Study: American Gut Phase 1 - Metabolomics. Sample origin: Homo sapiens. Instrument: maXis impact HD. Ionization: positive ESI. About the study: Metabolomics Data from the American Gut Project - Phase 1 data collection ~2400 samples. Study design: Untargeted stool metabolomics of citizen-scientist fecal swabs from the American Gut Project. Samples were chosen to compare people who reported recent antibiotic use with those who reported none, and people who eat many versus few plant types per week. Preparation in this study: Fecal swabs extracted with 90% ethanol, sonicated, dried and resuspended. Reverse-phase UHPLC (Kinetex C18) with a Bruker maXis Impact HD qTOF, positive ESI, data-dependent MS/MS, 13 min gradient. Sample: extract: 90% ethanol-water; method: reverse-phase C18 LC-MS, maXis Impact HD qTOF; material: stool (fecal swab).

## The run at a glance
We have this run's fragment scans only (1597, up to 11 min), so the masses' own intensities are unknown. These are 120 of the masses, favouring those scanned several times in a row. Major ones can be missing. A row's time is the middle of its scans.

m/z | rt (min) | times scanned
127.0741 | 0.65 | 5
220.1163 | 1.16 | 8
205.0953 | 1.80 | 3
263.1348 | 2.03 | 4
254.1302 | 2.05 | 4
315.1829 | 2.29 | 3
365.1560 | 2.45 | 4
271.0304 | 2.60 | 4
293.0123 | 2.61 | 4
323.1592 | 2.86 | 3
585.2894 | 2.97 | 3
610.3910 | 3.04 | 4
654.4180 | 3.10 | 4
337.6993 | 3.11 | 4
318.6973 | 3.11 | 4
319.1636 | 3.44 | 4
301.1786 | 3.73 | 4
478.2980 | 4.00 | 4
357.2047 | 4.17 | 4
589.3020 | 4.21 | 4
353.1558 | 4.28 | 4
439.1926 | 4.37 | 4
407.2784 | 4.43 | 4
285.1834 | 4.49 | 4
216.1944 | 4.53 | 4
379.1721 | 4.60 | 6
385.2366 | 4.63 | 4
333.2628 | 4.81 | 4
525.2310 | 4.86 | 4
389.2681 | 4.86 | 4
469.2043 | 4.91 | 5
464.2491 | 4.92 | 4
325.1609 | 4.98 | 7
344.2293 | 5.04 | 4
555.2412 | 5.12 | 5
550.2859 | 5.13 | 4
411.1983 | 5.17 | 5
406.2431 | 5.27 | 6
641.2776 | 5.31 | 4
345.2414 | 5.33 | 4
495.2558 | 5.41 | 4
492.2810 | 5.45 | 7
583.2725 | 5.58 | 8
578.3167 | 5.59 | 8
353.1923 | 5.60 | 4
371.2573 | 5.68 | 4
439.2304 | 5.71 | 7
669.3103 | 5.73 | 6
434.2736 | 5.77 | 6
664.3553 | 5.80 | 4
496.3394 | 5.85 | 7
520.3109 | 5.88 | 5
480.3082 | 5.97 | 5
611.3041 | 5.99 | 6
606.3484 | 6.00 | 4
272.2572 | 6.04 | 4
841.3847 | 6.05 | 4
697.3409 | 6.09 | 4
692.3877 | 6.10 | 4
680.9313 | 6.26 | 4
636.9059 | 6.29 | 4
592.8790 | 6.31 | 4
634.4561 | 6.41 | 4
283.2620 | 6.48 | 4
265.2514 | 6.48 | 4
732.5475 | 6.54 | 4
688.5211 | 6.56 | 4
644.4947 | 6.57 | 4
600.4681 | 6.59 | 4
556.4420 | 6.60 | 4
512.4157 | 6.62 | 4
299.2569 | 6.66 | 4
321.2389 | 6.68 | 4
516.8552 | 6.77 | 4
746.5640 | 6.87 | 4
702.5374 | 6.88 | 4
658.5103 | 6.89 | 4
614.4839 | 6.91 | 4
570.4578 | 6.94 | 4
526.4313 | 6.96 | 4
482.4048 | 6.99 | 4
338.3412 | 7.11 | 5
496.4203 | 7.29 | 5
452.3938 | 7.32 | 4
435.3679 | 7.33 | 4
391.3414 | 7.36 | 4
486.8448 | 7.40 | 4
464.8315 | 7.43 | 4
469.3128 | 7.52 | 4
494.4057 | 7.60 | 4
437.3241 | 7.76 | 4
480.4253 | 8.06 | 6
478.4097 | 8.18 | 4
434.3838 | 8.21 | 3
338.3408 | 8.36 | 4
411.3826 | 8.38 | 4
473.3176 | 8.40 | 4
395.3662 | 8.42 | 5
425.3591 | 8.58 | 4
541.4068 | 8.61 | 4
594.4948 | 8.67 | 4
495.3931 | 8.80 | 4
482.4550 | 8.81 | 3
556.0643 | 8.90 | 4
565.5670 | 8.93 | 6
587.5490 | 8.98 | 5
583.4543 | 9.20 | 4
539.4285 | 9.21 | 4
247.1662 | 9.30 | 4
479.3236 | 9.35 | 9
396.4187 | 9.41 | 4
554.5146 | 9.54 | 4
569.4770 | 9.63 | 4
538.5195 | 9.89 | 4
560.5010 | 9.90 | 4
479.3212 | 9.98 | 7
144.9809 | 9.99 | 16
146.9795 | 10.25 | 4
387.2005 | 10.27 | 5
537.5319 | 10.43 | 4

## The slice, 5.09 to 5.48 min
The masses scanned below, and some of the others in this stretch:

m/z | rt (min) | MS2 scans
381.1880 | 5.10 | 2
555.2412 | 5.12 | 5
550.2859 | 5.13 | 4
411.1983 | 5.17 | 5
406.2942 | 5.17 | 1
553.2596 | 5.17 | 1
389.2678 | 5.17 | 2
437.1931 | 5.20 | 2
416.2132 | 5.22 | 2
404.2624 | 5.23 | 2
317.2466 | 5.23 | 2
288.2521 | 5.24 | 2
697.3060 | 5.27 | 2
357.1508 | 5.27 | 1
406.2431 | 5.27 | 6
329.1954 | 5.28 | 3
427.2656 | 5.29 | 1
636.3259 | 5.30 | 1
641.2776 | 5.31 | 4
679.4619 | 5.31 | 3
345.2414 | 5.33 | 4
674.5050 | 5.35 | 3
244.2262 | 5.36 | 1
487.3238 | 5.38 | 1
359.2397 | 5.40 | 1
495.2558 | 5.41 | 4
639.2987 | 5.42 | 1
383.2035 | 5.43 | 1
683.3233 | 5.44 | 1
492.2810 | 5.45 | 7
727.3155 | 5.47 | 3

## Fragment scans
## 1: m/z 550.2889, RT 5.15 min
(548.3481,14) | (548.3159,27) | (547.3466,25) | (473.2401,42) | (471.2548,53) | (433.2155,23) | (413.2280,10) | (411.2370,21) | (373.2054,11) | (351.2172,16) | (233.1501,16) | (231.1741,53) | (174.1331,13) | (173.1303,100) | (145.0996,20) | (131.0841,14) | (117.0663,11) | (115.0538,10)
Best ion formula, uncertain: C25H44NO12+. A better scan would help confirm this.

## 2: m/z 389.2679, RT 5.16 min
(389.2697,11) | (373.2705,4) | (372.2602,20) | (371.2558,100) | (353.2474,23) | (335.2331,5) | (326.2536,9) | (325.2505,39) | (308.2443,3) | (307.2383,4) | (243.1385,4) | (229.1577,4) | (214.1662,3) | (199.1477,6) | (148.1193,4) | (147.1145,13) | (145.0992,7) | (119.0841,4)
The ion is C24H37O4+. A better scan would help confirm this.
Fragment ions:
m/z 389.2697 C24H37O4+ (precursor)
m/z 371.2558 C24H35O3+
m/z 353.2474 C24H33O2+
m/z 325.2505 C23H33O+
m/z 199.1477 C15H19+
Structure candidates for C24H36O4 [M+H]+, most likely first:
3,12-Diketocholanic acid, CC(CCC(=O)O)C1CCC2C3CCC4CC(=O)CCC4(C)C3CC(=O)C12C (21%)
other (79%)

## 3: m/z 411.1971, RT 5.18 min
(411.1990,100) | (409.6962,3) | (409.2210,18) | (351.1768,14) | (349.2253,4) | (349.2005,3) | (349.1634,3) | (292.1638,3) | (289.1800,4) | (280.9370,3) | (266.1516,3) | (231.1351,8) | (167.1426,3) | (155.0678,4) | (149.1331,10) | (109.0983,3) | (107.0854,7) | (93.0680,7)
C19H32NaO8+; most likely C19H32O8 as [M+Na]+. No structure assigned. A better scan would help confirm this.
Fragment ions:
m/z 411.1990 C19H32NaO8+ (precursor)
m/z 351.1768 C17H28NaO6+
m/z 289.1800 C18H25O3+
m/z 266.1516 C15H22O4+•
m/z 231.1351 C13H20NaO2+
m/z 167.1426 C11H19O+
m/z 155.0678 C6H12NaO3+
m/z 149.1331 C11H17+
m/z 107.0854 C8H11+

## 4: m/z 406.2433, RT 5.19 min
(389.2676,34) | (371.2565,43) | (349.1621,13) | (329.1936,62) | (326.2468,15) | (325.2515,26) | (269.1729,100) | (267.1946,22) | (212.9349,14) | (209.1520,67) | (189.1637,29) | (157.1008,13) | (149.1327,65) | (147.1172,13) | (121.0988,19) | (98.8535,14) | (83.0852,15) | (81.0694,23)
Best ion formula, uncertain: C19H36NO8+.
Fragment ions:
m/z 329.1936 C17H29O6+
m/z 269.1729 C15H25O4+
m/z 267.1946 C16H27O3+
m/z 209.1520 C13H21O2+
m/z 189.1637 C14H21+
m/z 157.1008 C12H13+
m/z 149.1327 C11H17+
m/z 147.1172 C11H15+
m/z 83.0852 C6H11+
m/z 81.0694 C6H9+
Structure candidates for C19H32O8 [M+NH4]+, most likely first:
Ascleposide E, CC(=O)CCC1C2(C)COC1(C)CC(OC1OC(CO)C(O)C(O)C1O)C2 (19%)
CC(=O)CCC1=C(C)C(OC2OC(CO)C(O)C(O)C2O)C(O)CC1(C)C (4%)
Rehmaionoside C, CC(=O)C=CC1(O)C(C)(C)CCCC1(C)OC1OC(CO)C(O)C(O)C1O (4%)
other (73%)

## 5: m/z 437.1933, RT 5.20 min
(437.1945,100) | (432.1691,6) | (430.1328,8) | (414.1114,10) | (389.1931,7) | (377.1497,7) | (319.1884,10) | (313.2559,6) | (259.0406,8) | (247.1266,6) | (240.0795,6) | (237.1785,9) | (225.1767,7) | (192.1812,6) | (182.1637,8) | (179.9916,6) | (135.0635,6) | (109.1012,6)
Best ion formula, uncertain: C24H30NaO6+. A better scan would help confirm this.

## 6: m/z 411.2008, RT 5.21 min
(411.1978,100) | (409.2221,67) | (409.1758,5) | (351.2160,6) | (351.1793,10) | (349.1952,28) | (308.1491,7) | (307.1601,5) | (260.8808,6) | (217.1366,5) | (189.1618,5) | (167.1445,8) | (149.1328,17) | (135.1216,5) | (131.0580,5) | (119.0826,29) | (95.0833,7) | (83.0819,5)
Best ion formula, uncertain: C19H32NaO8+. A better scan would help confirm this.

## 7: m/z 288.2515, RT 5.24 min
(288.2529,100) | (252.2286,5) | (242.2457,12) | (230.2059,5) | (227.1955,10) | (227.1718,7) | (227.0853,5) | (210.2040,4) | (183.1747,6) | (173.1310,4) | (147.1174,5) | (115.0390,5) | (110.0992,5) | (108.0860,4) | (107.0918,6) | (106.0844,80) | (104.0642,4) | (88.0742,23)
The ion is C16H34NO3+. A better scan would help confirm this. Much of the strong signal is not assigned to this ion.

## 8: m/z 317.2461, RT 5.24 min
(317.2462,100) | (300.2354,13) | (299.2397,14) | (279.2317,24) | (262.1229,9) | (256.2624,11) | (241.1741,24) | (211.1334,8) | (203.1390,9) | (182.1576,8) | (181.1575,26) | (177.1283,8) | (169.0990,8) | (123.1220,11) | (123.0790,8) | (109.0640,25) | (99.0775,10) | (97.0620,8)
Best ion formula, uncertain: C21H33O2+.

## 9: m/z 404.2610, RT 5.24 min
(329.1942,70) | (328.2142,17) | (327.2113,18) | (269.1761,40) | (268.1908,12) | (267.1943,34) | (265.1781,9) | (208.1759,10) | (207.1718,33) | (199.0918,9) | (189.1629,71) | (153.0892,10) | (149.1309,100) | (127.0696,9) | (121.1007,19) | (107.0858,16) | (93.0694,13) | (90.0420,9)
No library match. Formula: undetermined. Small ions: 121.1007 C9H13+, 107.0858 C8H11+, 93.0694 C7H9+.

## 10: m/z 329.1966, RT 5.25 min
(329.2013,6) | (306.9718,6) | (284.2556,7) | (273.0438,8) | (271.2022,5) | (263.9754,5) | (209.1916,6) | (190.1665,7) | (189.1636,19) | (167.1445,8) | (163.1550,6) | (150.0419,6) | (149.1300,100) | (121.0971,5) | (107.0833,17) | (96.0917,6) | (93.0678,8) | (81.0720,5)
The ion is C17H29O6+. A better scan would help confirm this. Much of the strong signal is not assigned to this ion.

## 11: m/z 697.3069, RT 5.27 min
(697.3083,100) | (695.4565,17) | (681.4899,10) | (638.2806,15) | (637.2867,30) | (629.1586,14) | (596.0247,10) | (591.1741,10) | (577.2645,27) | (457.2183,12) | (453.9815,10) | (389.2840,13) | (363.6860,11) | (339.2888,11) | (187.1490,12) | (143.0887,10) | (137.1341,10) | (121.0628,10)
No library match. Formula: undetermined. Neutral losses: C2H4O2 to 637.2867.

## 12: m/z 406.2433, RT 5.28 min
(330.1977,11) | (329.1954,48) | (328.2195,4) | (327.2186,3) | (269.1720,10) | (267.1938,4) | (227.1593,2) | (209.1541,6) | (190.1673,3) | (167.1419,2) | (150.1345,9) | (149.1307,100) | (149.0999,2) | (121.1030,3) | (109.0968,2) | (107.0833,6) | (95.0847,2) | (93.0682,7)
Best ion formula, uncertain: C19H36NO8+. A better scan would help confirm this. Much of the strong signal is not assigned to this ion.

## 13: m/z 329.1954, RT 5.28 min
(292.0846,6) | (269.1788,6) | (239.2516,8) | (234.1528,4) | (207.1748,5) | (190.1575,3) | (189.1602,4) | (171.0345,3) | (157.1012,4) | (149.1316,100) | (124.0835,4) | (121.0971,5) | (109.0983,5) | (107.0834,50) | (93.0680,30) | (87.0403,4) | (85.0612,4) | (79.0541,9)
C17H29O6+; most likely C17H28O6 as [M+H]+. No structure assigned. A better scan would help confirm this.
Fragment ions:
m/z 207.1748 C14H23O+
m/z 149.1316 C11H17+
m/z 79.0541 C6H7+

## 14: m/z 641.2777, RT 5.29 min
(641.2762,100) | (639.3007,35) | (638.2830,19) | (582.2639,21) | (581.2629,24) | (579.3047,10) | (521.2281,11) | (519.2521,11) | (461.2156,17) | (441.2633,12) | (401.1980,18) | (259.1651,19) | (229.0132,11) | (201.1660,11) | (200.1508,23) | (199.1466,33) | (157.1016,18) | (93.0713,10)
Best ion formula, uncertain: C29H46NaO14+. A better scan would help confirm this.

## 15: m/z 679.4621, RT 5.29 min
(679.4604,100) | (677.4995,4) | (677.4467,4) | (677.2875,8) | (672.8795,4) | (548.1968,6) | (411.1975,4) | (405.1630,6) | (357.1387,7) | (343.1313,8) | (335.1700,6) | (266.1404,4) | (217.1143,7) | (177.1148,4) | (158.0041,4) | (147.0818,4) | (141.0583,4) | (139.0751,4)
Best ion formula, uncertain: C33H68NaO12+. Another ion of the same compound would help confirm this.

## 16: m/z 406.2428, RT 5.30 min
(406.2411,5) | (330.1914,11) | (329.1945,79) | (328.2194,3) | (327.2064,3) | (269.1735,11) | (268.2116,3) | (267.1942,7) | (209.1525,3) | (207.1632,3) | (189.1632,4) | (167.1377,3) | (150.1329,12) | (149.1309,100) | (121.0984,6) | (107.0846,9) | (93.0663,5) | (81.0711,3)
Best ion formula, uncertain: C19H36NO8+. A better scan would help confirm this. Much of the strong signal is not assigned to this ion.

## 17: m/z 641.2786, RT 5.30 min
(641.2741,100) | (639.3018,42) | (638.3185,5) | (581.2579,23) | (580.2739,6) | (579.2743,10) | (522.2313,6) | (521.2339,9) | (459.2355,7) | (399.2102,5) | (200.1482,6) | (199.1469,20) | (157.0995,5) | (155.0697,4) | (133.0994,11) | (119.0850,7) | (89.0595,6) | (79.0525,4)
Best ion formula, uncertain: C29H46NaO14+. A better scan would help confirm this.
Fragment ions:
m/z 641.2741 C29H46NaO14+ (precursor)
m/z 580.2739 C26H44O14+•
m/z 579.2743 C28H44NaO11+
m/z 522.2313 C23H38O13+•
m/z 199.1469 C15H19+
m/z 155.0697 C8H11O3+
m/z 119.0850 C9H11+
m/z 89.0595 C4H9O2+

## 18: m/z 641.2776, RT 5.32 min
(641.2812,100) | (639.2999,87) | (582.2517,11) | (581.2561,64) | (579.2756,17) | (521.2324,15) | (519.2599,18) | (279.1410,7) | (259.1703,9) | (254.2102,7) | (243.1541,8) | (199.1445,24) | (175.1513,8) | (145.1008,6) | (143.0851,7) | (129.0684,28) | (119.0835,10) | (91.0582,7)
Best ion formula, uncertain: C29H46NaO14+. A better scan would help confirm this.
Fragment ions:
m/z 641.2812 C29H46NaO14+ (precursor)
m/z 581.2561 C27H42NaO12+
m/z 579.2756 C28H44NaO11+
m/z 521.2324 C25H38NaO10+
m/z 519.2599 C28H39O9+
m/z 259.1703 C17H23O2+
m/z 145.1008 C11H13+
m/z 143.0851 C11H11+

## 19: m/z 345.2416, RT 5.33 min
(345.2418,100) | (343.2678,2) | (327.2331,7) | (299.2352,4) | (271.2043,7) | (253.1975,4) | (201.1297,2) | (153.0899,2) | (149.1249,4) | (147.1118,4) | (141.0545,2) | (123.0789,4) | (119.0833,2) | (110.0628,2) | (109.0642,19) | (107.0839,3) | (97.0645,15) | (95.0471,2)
C22H33O3+; most likely C22H32O3 as [M+H]+. No structure assigned. Class: Steroids and steroid derivatives.
Fragment ions:
m/z 345.2418 C22H33O3+ (precursor)
m/z 327.2331 C22H31O2+
m/z 299.2352 C21H31O+
m/z 271.2043 C19H27O+
m/z 153.0899 C9H13O2+
m/z 141.0545 C7H9O3+
m/z 109.0642 C7H9O+
m/z 97.0645 C6H9O+
Structure candidates for C22H32O3 [M+H]+, most likely first:
3-oxo-23,24-bisnor-4-cholenoate, CC(C(=O)O)C1CCC2C3CCC4=CC(=O)CCC4(C)C3CCC12C (12%)
Testosterone propionate, CCC(=O)OC1CCC2C3CCC4=CC(=O)CCC4(C)C3CCC12C (11%)
17-Methoxyprogesterone, COC1(C(C)=O)CCC2C3CCC4=CC(=O)CCC4(C)C3CCC21C (4%)
other (73%)

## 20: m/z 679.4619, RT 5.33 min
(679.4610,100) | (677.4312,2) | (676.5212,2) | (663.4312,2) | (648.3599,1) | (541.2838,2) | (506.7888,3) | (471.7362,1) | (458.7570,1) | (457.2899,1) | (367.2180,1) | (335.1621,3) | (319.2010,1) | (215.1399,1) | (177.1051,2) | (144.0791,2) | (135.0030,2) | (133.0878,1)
Best ion formula, uncertain: C33H68NaO12+. Another ion of the same compound would help confirm this.

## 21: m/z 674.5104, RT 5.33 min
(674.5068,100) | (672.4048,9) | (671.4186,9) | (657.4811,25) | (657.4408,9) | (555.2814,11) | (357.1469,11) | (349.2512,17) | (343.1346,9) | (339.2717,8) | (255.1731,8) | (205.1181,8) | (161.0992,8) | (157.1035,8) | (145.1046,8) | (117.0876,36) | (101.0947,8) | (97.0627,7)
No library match. Formula: undetermined. Neutral losses: NH3 to 657.4811.

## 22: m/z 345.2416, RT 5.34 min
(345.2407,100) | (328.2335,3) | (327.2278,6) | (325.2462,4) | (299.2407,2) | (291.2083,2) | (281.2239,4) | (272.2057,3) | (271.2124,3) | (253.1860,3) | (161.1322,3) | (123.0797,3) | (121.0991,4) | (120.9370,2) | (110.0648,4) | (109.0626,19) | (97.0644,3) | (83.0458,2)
The ion is C22H33O3+.

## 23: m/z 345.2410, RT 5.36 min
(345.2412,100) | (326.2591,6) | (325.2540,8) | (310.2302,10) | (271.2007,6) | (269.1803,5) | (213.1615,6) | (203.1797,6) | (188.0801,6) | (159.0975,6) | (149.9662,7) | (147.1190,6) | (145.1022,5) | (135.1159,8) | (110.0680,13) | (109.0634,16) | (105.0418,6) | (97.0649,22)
The ion is C22H33O3+. A better scan would help confirm this.

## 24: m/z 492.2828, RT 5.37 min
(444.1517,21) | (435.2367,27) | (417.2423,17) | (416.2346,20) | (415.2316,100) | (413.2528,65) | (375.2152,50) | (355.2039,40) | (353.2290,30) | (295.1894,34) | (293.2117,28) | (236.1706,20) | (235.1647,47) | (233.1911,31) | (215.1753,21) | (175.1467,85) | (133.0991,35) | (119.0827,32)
Best ion formula, uncertain: C30H36F2N3O+. A better scan would help confirm this.

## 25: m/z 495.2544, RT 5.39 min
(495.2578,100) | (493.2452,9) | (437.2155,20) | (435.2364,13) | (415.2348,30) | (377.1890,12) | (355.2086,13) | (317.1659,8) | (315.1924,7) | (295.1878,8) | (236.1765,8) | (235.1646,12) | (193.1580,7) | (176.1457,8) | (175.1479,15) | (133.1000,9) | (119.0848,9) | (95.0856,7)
Best ion formula, uncertain: C24H40NaO9+. A better scan would help confirm this.

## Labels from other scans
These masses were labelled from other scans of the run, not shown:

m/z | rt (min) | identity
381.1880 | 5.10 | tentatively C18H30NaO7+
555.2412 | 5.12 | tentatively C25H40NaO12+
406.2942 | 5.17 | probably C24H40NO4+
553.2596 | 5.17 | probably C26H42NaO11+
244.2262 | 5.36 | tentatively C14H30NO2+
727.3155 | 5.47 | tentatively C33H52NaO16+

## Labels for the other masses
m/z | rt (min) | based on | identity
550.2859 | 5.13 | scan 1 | tentatively C25H44NO12+
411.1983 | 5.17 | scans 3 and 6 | probably C19H32O8 [M+Na]+
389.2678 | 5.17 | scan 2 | probably C24H37O4+
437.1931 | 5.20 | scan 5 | tentatively C24H30NaO6+
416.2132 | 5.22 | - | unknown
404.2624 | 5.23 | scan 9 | unknown
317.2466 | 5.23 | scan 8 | tentatively C21H33O2+
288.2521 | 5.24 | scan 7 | probably C16H34NO3+ (the spectrum may be mixed)
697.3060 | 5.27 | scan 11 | unknown
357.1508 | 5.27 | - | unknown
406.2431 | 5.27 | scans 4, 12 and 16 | tentatively C19H36NO8+
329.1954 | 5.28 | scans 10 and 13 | probably C17H28O6 [M+H]+
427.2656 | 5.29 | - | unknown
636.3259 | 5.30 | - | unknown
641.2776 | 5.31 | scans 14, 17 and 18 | tentatively C29H46NaO14+
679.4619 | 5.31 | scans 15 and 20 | tentatively C33H68NaO12+
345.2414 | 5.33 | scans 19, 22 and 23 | probably C22H32O3 [M+H]+
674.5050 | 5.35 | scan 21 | unknown
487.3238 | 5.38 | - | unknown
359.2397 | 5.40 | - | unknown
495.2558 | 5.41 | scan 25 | tentatively C24H40NaO9+
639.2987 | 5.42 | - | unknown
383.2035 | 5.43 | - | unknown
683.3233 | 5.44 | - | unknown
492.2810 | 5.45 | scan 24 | tentatively C30H36F2N3O+